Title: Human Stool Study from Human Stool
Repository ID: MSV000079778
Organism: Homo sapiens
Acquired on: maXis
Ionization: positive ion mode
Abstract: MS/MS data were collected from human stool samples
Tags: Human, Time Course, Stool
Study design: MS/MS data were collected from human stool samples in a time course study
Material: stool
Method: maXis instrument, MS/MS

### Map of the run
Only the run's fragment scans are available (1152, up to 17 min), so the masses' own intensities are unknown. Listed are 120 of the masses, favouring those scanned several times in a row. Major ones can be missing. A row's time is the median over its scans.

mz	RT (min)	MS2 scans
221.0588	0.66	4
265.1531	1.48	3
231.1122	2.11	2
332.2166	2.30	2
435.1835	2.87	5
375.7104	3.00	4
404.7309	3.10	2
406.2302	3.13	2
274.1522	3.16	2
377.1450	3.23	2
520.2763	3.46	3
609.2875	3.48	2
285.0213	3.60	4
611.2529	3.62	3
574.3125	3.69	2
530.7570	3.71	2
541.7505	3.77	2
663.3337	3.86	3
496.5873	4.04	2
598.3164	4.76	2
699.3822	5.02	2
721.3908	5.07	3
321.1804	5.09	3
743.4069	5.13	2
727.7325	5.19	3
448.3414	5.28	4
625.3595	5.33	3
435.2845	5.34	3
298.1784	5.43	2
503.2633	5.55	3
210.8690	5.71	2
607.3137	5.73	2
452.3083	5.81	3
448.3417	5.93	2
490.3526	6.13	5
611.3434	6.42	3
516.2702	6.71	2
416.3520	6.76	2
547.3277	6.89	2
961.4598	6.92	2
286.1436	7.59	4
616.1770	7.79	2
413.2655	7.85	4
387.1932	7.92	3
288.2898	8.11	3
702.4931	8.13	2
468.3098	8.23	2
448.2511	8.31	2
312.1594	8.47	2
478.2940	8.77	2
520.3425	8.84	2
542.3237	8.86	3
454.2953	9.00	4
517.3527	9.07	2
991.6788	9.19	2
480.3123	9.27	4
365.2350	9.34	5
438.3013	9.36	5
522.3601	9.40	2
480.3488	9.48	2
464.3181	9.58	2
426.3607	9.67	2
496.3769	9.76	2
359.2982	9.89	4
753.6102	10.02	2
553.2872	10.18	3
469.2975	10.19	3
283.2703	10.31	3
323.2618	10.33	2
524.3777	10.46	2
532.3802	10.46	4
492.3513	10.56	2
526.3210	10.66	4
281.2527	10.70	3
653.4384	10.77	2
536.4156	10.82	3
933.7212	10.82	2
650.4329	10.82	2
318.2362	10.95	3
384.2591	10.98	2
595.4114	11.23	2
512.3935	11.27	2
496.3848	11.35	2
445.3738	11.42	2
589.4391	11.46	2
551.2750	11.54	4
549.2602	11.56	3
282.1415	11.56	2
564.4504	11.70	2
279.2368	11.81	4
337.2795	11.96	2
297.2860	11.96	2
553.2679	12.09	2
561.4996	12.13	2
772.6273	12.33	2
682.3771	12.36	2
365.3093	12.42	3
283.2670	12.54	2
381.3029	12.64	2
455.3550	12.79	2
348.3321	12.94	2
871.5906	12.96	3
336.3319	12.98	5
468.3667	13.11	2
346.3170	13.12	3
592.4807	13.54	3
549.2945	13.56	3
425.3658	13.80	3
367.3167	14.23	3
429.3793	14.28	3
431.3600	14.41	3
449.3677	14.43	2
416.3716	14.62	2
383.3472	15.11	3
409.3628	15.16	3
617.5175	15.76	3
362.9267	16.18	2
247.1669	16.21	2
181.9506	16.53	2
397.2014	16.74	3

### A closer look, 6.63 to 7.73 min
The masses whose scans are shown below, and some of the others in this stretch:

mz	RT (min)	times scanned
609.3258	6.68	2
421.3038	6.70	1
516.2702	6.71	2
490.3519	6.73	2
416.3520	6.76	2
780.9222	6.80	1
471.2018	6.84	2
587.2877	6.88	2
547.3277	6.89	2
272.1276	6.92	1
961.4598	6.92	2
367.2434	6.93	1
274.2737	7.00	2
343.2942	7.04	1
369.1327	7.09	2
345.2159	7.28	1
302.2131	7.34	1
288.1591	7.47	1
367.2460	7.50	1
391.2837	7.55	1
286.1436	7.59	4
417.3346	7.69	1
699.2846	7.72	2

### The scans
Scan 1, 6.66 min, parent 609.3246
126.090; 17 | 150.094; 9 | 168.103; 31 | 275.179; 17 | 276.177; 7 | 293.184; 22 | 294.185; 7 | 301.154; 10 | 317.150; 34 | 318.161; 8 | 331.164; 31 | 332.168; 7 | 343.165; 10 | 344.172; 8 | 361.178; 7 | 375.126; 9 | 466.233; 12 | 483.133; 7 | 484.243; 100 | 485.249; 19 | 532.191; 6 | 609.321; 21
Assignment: Ion C33H45N4O7+, likely [M+H]+ of C33H44N4O7; structure open. Class: Tetrapyrroles and derivatives. This scan alone may not settle the call.
Assigned peaks: 484.243: C26H34N3O6+; 466.233: C26H32N3O5+; 375.126: C23H19O5+; 344.172: C16H26NO7+; 318.161: C20H20N3O+; 293.184: C11H25N4O5+; 276.177: C20H22N+; 168.103: C9H14NO2+

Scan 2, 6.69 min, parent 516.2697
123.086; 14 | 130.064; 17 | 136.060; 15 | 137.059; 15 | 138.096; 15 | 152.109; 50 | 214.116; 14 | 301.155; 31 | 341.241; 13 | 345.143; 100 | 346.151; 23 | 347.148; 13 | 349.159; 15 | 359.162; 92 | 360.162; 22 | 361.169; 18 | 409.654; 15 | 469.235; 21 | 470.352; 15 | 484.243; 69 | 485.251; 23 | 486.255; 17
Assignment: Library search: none. No confident formula. Neutral losses: CH4O to 484.243. Small ions: 152.109 C9H14NO+.

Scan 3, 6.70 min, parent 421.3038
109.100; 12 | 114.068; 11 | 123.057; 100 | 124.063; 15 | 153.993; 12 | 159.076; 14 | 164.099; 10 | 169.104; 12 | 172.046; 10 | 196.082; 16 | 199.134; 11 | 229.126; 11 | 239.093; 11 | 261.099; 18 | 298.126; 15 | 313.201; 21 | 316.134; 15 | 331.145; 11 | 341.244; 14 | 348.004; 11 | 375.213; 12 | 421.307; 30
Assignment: Tentative composition C27H42NaO2+. Another ion of the same compound would help confirm this. Much of the strong signal is not assigned to this ion.

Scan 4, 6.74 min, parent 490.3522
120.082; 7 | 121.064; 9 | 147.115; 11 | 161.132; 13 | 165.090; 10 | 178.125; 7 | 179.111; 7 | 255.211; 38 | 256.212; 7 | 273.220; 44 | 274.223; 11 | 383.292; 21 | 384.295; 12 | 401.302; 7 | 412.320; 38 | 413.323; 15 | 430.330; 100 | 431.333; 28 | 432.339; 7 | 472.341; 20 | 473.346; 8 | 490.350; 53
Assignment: Ion C29H48NO5+, likely [M+H]+ of C29H47NO5; structure open. Class: Steroids and steroid derivatives.
Assigned peaks: 490.350: C29H48NO5+ precursor; 472.341: C29H46NO4+ (loss of H2O); 430.330: C27H44NO3+ (loss of C2H4O2); 384.295: C25H38NO2+; 273.220: C19H29O+; 255.211: C19H27+; 178.125: C11H16NO+; 165.090: C10H13O2+; 161.132: C12H17+; 121.064: C8H9O+; 120.082: C8H10N+
Chance of each structure for C29H47NO5 [M+H]+: CC(=O)OC1CC(CO)CNC12OC1CC3C4CCC5CC(O)CCC5(C)C4CCC3(C)C1C2C (in silico), p=0.15; CC(=O)OC1CCC2(C)C(CCC3C2CCC2(C)C3CC3OC4(NCC(CO)CC4O)C(C)C32)C1 (in silico), p=0.03; none of these, p=0.82

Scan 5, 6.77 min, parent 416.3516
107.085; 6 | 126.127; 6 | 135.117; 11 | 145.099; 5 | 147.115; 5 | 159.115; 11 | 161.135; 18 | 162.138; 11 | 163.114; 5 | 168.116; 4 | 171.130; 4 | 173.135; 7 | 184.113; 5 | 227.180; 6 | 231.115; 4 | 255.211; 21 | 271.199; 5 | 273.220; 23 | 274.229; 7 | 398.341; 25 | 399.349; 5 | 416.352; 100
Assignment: [M+H]+ of C27H45NO2; best candidate, uncertain: Tomatidine, CC1CCC2(NC1)OC1CC3C4CCC5CC(O)CCC5(C)C4CCC3(C)C1C2C.
Assigned peaks: 416.352: C27H46NO2+ precursor; 398.341: C27H44NO+ (loss of H2O); 273.220: C19H29O+; 255.211: C19H27+; 227.180: C17H23+; 184.113: C13H14N+; 173.135: C13H17+; 163.114: C11H15O+; 161.135: C12H17+; 135.117: C10H15+; 126.127: C8H16N+; 107.085: C8H11+
Chance of each structure for C27H45NO2 [M+H]+: Tomatidine, CC1CCC2(NC1)OC1CC3C4CCC5CC(O)CCC5(C)C4CCC3(C)C1C2C, p=0.58; C=C(CN)CCC1OC2CC3C4CCC5CC(O)CCC5(C)C4CCC3(C)C2C1C, p=0.03; none of these, p=0.39

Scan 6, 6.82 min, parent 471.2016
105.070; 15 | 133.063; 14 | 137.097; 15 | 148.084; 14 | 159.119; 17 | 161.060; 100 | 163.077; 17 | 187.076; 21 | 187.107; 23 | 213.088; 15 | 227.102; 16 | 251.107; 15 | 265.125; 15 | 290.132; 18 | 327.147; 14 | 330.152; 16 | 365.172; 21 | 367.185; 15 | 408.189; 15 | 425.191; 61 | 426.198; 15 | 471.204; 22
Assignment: [M+H]+ of C26H30O8; best candidate, uncertain: Limonin, CC1(C)OC2CC(=O)OCC23C1CC(=O)C1(C)C3CCC2(C)C(c3ccoc3)OC(=O)C3OC321. Class: Steroids and steroid derivatives.
Assigned peaks: 471.204: C26H31O8+ precursor; 365.172: C23H25O4+; 327.147: C16H23O7+; 265.125: C18H17O2+; 251.107: C17H15O2+; 187.076: C12H11O2+; 163.077: C10H11O2+; 161.060: C10H9O2+; 159.119: C12H15+; 137.097: C9H13O+; 105.070: C8H9+
Chance of each structure for C26H30O8 [M+H]+: Limonin, CC1(C)OC2CC(=O)OCC23C1CC(=O)C1(C)C3CCC2(C)C(c3ccoc3)OC(=O)C3OC321, p=0.58; none of these, p=0.42

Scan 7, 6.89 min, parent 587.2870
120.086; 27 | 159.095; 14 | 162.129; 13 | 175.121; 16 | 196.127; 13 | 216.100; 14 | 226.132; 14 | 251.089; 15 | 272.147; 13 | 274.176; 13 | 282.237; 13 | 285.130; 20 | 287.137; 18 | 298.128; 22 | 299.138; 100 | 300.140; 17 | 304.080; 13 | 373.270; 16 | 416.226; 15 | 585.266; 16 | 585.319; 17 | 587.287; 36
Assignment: Tentative composition C33H39N4O6+. This scan alone may not settle the call.
Assigned peaks: 587.287: C33H39N4O6+ precursor; 416.226: C27H30NO3+; 373.270: C26H33N2+; 298.128: C14H20NO6+; 285.130: C21H17O+; 274.176: C12H24N3O4+; 272.147: C20H18N+; 251.089: C20H11+; 175.121: C6H15N4O2+; 162.129: C11H16N+
Chance of each structure for C33H38N4O6 [M+H]+: CC=C1C(=Cc2[nH]c(C=c3[nH]c(=CC4=NC(=O)C(CC)=C4C)c(C)c3CCC(=O)O)c(CCC(=O)O)c2C)N=C(O)C1C, p=0.09; CCC1=C(C)C(C=c2[nH]c(=Cc3[nH]c(C=C4NC(=O)C(C)=C4CC)c(C)c3CCC(=O)O)c(CCC(=O)O)c2C)=NC1=O, p=0.07; none of these, p=0.84

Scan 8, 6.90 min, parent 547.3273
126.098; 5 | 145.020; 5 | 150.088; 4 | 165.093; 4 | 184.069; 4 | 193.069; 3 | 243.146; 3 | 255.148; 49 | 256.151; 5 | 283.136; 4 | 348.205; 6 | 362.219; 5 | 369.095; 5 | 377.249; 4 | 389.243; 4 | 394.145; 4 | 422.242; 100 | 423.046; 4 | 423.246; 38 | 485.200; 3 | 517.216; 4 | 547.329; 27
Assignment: Ion C32H43N4O4+, likely [M+H]+ of C32H42N4O4; structure open. Class: Tetrapyrroles and derivatives.
Assigned peaks: 547.329: C32H43N4O4+ precursor; 422.242: C25H32N3O3+; 283.136: C18H19O3+

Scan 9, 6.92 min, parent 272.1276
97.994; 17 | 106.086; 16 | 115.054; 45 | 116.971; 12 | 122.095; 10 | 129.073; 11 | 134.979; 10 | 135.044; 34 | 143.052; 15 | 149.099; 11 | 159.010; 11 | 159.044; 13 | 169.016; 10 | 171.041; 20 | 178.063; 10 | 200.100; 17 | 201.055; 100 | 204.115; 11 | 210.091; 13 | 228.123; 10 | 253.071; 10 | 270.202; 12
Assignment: [M+H]+ of C16H17NO3; best candidate, uncertain: Piperyline, O=C(C=CC=Cc1ccc2c(c1)OCO2)N1CCCC1. Class: Benzodioxoles.
Assigned peaks: 210.091: C14H12NO+ (loss of C2H6O2); 201.055: C12H9O3+ (loss of C4H9N); 159.044: C10H7O2+; 135.044: C8H7O2+; 122.095: C8H12N+; 115.054: C9H7+; 106.086: C4H12NO2+
Chance of each structure for C16H17NO3 [M+H]+: Piperyline, O=C(C=CC=Cc1ccc2c(c1)OCO2)N1CCCC1, p=0.58; none of these, p=0.42

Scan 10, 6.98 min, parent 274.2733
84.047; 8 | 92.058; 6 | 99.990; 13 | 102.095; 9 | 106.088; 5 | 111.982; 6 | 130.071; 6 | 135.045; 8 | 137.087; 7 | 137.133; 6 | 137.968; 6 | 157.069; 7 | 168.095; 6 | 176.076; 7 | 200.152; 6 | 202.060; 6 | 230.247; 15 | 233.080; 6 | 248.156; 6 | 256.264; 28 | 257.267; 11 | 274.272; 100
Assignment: Tentative composition C16H36NO2+.

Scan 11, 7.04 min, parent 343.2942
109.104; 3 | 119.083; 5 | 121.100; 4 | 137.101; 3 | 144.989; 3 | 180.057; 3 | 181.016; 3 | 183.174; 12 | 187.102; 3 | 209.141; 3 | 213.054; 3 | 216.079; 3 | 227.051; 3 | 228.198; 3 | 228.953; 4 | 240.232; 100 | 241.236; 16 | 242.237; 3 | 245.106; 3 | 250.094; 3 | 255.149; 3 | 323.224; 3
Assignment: Tentative composition C19H39N2O3+. Class: Carboxylic acids and derivatives.
Assigned peaks: 240.232: C15H30NO+; 183.174: C12H23O+; 119.083: C4H11N2O2+

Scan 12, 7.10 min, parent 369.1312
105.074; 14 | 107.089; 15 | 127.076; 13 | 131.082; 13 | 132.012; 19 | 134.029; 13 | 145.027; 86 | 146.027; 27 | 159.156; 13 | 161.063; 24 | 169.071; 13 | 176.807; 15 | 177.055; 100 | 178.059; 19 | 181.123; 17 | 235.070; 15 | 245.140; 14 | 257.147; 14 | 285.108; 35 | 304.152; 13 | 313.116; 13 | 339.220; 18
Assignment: Tentative composition C21H21O6+. Much of the strong signal is not assigned to this ion.

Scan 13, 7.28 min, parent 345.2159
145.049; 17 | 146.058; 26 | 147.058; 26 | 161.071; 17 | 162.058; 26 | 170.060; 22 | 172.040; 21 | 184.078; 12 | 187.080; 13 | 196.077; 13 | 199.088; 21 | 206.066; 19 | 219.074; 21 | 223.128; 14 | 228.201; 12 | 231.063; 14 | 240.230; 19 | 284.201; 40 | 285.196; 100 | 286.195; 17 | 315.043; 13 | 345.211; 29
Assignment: Tentative composition C20H29N2O3+. This scan alone may not settle the call.
Assigned peaks: 285.196: C18H25N2O+ (loss of C2H4O2); 284.201: C19H26NO+ (loss of CH3NO2); 199.088: C12H11N2O+; 184.078: C12H10NO+; 172.040: C10H6NO2+; 170.060: C11H8NO+; 162.058: C9H8NO2+; 161.071: C9H9N2O+

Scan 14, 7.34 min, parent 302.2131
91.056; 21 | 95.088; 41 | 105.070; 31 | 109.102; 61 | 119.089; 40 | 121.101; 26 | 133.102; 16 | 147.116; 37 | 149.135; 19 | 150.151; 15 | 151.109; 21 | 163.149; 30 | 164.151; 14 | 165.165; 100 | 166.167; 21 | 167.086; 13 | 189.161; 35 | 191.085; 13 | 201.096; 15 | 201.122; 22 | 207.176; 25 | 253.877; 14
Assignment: Tentative composition C19H28NO2+. Another ion of the same compound would help confirm this. Much of the strong signal is not assigned to this ion.

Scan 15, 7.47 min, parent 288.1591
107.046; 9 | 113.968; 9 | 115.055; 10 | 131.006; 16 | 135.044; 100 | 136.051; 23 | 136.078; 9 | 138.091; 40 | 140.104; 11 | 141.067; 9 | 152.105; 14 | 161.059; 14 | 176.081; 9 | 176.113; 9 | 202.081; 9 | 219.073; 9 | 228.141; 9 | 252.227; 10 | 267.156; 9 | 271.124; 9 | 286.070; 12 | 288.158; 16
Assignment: [M+H]+ of C17H21NO3; best candidate, uncertain: Piperanine, O=C(C=CCCc1ccc2c(c1)OCO2)N1CCCCC1.
Assigned peaks: 288.158: C17H22NO3+ precursor; 228.141: C15H18NO+ (loss of C2H4O2); 161.059: C10H9O2+; 138.091: C8H12NO+; 135.044: C8H7O2+; 115.055: C9H7+
Chance of each structure for C17H21NO3 [M+H]+: Piperanine, O=C(C=CCCc1ccc2c(c1)OCO2)N1CCCCC1, p=0.58; none of these, p=0.42

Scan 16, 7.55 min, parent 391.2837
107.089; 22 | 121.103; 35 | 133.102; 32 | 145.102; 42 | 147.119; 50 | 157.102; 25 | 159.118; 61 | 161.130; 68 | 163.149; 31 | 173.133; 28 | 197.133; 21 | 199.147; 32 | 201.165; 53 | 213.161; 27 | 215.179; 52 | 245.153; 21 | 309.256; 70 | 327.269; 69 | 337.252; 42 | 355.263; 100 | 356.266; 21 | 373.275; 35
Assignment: Level 2: 12-Ketolithocholic acid | C24H38O4 | [M+H]+ | CC(CCC(=O)O)C1CCC2C3CCC4CC(O)CCC4(C)C3CC(=O)C12C.
Assigned peaks: 373.275: C24H37O3+ (loss of H2O); 355.263: C24H35O2+ (loss of 2 H2O); 337.252: C24H33O+ (loss of 3 H2O); 327.269: C23H35O+ (loss of CH2O2 + H2O); 309.256: C23H33+; 245.153: C16H21O2+; 215.179: C16H23+; 201.165: C15H21+; 199.147: C15H19+; 173.133: C13H17+; 163.149: C12H19+; 159.118: C12H15+; 157.102: C12H13+; 147.119: C11H15+; 145.102: C11H13+; 133.102: C10H13+; 121.103: C9H13+

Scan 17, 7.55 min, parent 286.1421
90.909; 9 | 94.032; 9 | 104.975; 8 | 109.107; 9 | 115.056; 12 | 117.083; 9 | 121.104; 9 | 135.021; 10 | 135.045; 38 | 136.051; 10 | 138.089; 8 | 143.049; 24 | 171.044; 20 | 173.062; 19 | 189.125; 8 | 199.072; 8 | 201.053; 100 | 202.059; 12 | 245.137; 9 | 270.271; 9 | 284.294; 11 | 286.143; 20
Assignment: Composition C17H20NO3+; not identified further.
Assigned peaks: 286.143: C17H20NO3+ precursor; 201.053: C12H9O3+ (loss of C5H11N); 173.062: C11H9O2+; 171.044: C11H7O2+; 143.049: C10H7O+; 135.045: C8H7O2+; 115.056: C9H7+

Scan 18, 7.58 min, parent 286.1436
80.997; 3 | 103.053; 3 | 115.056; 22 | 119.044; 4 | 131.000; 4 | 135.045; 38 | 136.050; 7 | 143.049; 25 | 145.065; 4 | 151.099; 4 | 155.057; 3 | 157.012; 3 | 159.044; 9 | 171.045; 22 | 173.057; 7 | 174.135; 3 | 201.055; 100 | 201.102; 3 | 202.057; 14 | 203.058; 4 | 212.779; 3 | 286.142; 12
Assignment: Formula C17H19NO3, ion [M+H]+. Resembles Piperine (O=C(C=CC=Cc1ccc2c(c1)OCO2)N1CCCCC1) but not peak for peak; possibly an isomer.
Assigned peaks: 286.142: C17H20NO3+ precursor; 201.055: C12H9O3+ (loss of C5H11N); 171.045: C11H7O2+; 159.044: C10H7O2+; 143.049: C10H7O+; 135.045: C8H7O2+; 115.056: C9H7+

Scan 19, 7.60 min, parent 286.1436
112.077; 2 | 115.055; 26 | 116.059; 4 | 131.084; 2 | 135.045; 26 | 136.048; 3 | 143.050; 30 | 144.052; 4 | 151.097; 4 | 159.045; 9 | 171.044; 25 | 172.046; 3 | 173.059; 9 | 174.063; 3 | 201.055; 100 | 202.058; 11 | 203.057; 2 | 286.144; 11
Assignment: [M+H]+, C17H19NO3, O=C(C=CC=Cc1ccc2c(c1)OCO2)N1CCCCC1, Piperine [level 2].
Assigned peaks: 286.144: C17H20NO3+ precursor; 201.055: C12H9O3+ (piece *C(=O)C=CC=Cc1ccc2c(c1)OCO2); 173.059: C11H9O2+ (piece *C=CC=Cc1ccc2c(c1)OCO2); 171.044: C11H7O2+; 159.045: C10H7O2+; 143.050: C10H7O+; 135.045: C8H7O2+; 115.055: C9H7+; 112.077: C6H10NO+ (piece *C(=O)N1CCCCC1)

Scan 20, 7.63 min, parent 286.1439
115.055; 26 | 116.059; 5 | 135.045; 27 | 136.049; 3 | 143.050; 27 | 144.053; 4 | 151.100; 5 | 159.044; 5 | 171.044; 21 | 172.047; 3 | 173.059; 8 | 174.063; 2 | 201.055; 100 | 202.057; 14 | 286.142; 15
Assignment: [M+H]+ of Piperine (C17H19NO3); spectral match. O=C(C=CC=Cc1ccc2c(c1)OCO2)N1CCCCC1. Belongs to Alkaloids and derivatives.
Assigned peaks: 286.142: C17H20NO3+ precursor; 201.055: C12H9O3+ (piece *C(=O)C=CC=Cc1ccc2c(c1)OCO2); 173.059: C11H9O2+ (piece *C=CC=Cc1ccc2c(c1)OCO2); 171.044: C11H7O2+; 159.044: C10H7O2+; 143.050: C10H7O+; 135.045: C8H7O2+; 115.055: C9H7+

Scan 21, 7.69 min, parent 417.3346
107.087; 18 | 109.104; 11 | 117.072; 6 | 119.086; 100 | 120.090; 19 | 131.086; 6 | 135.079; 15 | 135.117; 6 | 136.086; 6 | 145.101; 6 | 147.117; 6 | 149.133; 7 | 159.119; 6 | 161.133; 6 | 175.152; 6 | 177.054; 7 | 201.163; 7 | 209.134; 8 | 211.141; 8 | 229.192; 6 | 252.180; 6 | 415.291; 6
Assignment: Composition C27H45O3+; not identified further. Class: Steroids and steroid derivatives. This scan alone may not settle the call.
Assigned peaks: 209.134: C16H17+; 201.163: C15H21+; 177.054: C10H9O3+; 161.133: C12H17+; 159.119: C12H15+; 149.133: C11H17+; 147.117: C11H15+; 145.101: C11H13+; 135.117: C10H15+; 135.079: C9H11O+; 131.086: C10H11+; 119.086: C9H11+; 117.072: C9H9+; 109.104: C8H13+; 107.087: C8H11+
Chance of each structure: Calcitriol, C=C1C(=CC=C2CCCC3(C)C2CCC3C(C)CCCC(C)(C)O)CC(O)CC1O as [M+H]+, p=0.16; CC(CO)CCCC(C)C1CCC2C3C(O)C=C4CC(O)CCC4(C)C3CC(O)C12C as [M+H-H2O]+, p=0.08; 3alpha,12alpha,25-Trihydroxy-5beta-cholestan-7-one, CC(CCCC(C)(C)O)C1CCC2C3C(=O)CC4CC(O)CCC4(C)C3CC(O)C12C as [M+H-H2O]+, p=0.05; 7alpha,12alpha,24-trihydroxy-5beta-cholestan-3-one, CC(C)C(O)CCC(C)C1CCC2C3C(O)CC4CC(=O)CCC4(C)C3CC(O)C12C as [M+H-H2O]+, p=0.04; none of these, p=0.67

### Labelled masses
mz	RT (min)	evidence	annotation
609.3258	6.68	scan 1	probably C33H44N4O7 [M+H]+
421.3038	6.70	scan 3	tentatively C27H42NaO2+ (the spectrum may be mixed)
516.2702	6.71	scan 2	unknown
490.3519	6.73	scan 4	probably C29H47NO5 [M+H]+
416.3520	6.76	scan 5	tentatively Tomatidine, C27H45NO2 [M+H]+
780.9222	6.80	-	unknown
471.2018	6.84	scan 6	tentatively Limonin, C26H30O8 [M+H]+
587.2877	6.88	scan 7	tentatively C33H39N4O6+
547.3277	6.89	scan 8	probably C32H42N4O4 [M+H]+
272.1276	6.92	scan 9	tentatively Piperyline, C16H17NO3 [M+H]+
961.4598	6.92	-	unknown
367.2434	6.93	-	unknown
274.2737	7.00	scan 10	tentatively C16H36NO2+
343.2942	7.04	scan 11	tentatively C19H39N2O3+
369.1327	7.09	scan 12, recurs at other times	tentatively C21H21O6+ (the spectrum may be mixed) (perhaps background, or a peak's tail)
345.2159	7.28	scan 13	tentatively C20H29N2O3+
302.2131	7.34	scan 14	tentatively C19H28NO2+ (the spectrum may be mixed)
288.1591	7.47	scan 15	tentatively Piperanine, C17H21NO3 [M+H]+
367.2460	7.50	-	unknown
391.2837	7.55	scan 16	putatively 12-Ketolithocholic acid, C24H38O4 [M+H]+
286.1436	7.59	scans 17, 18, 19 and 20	putatively Piperine, C17H19NO3 [M+H]+
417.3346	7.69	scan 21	probably C27H45O3+
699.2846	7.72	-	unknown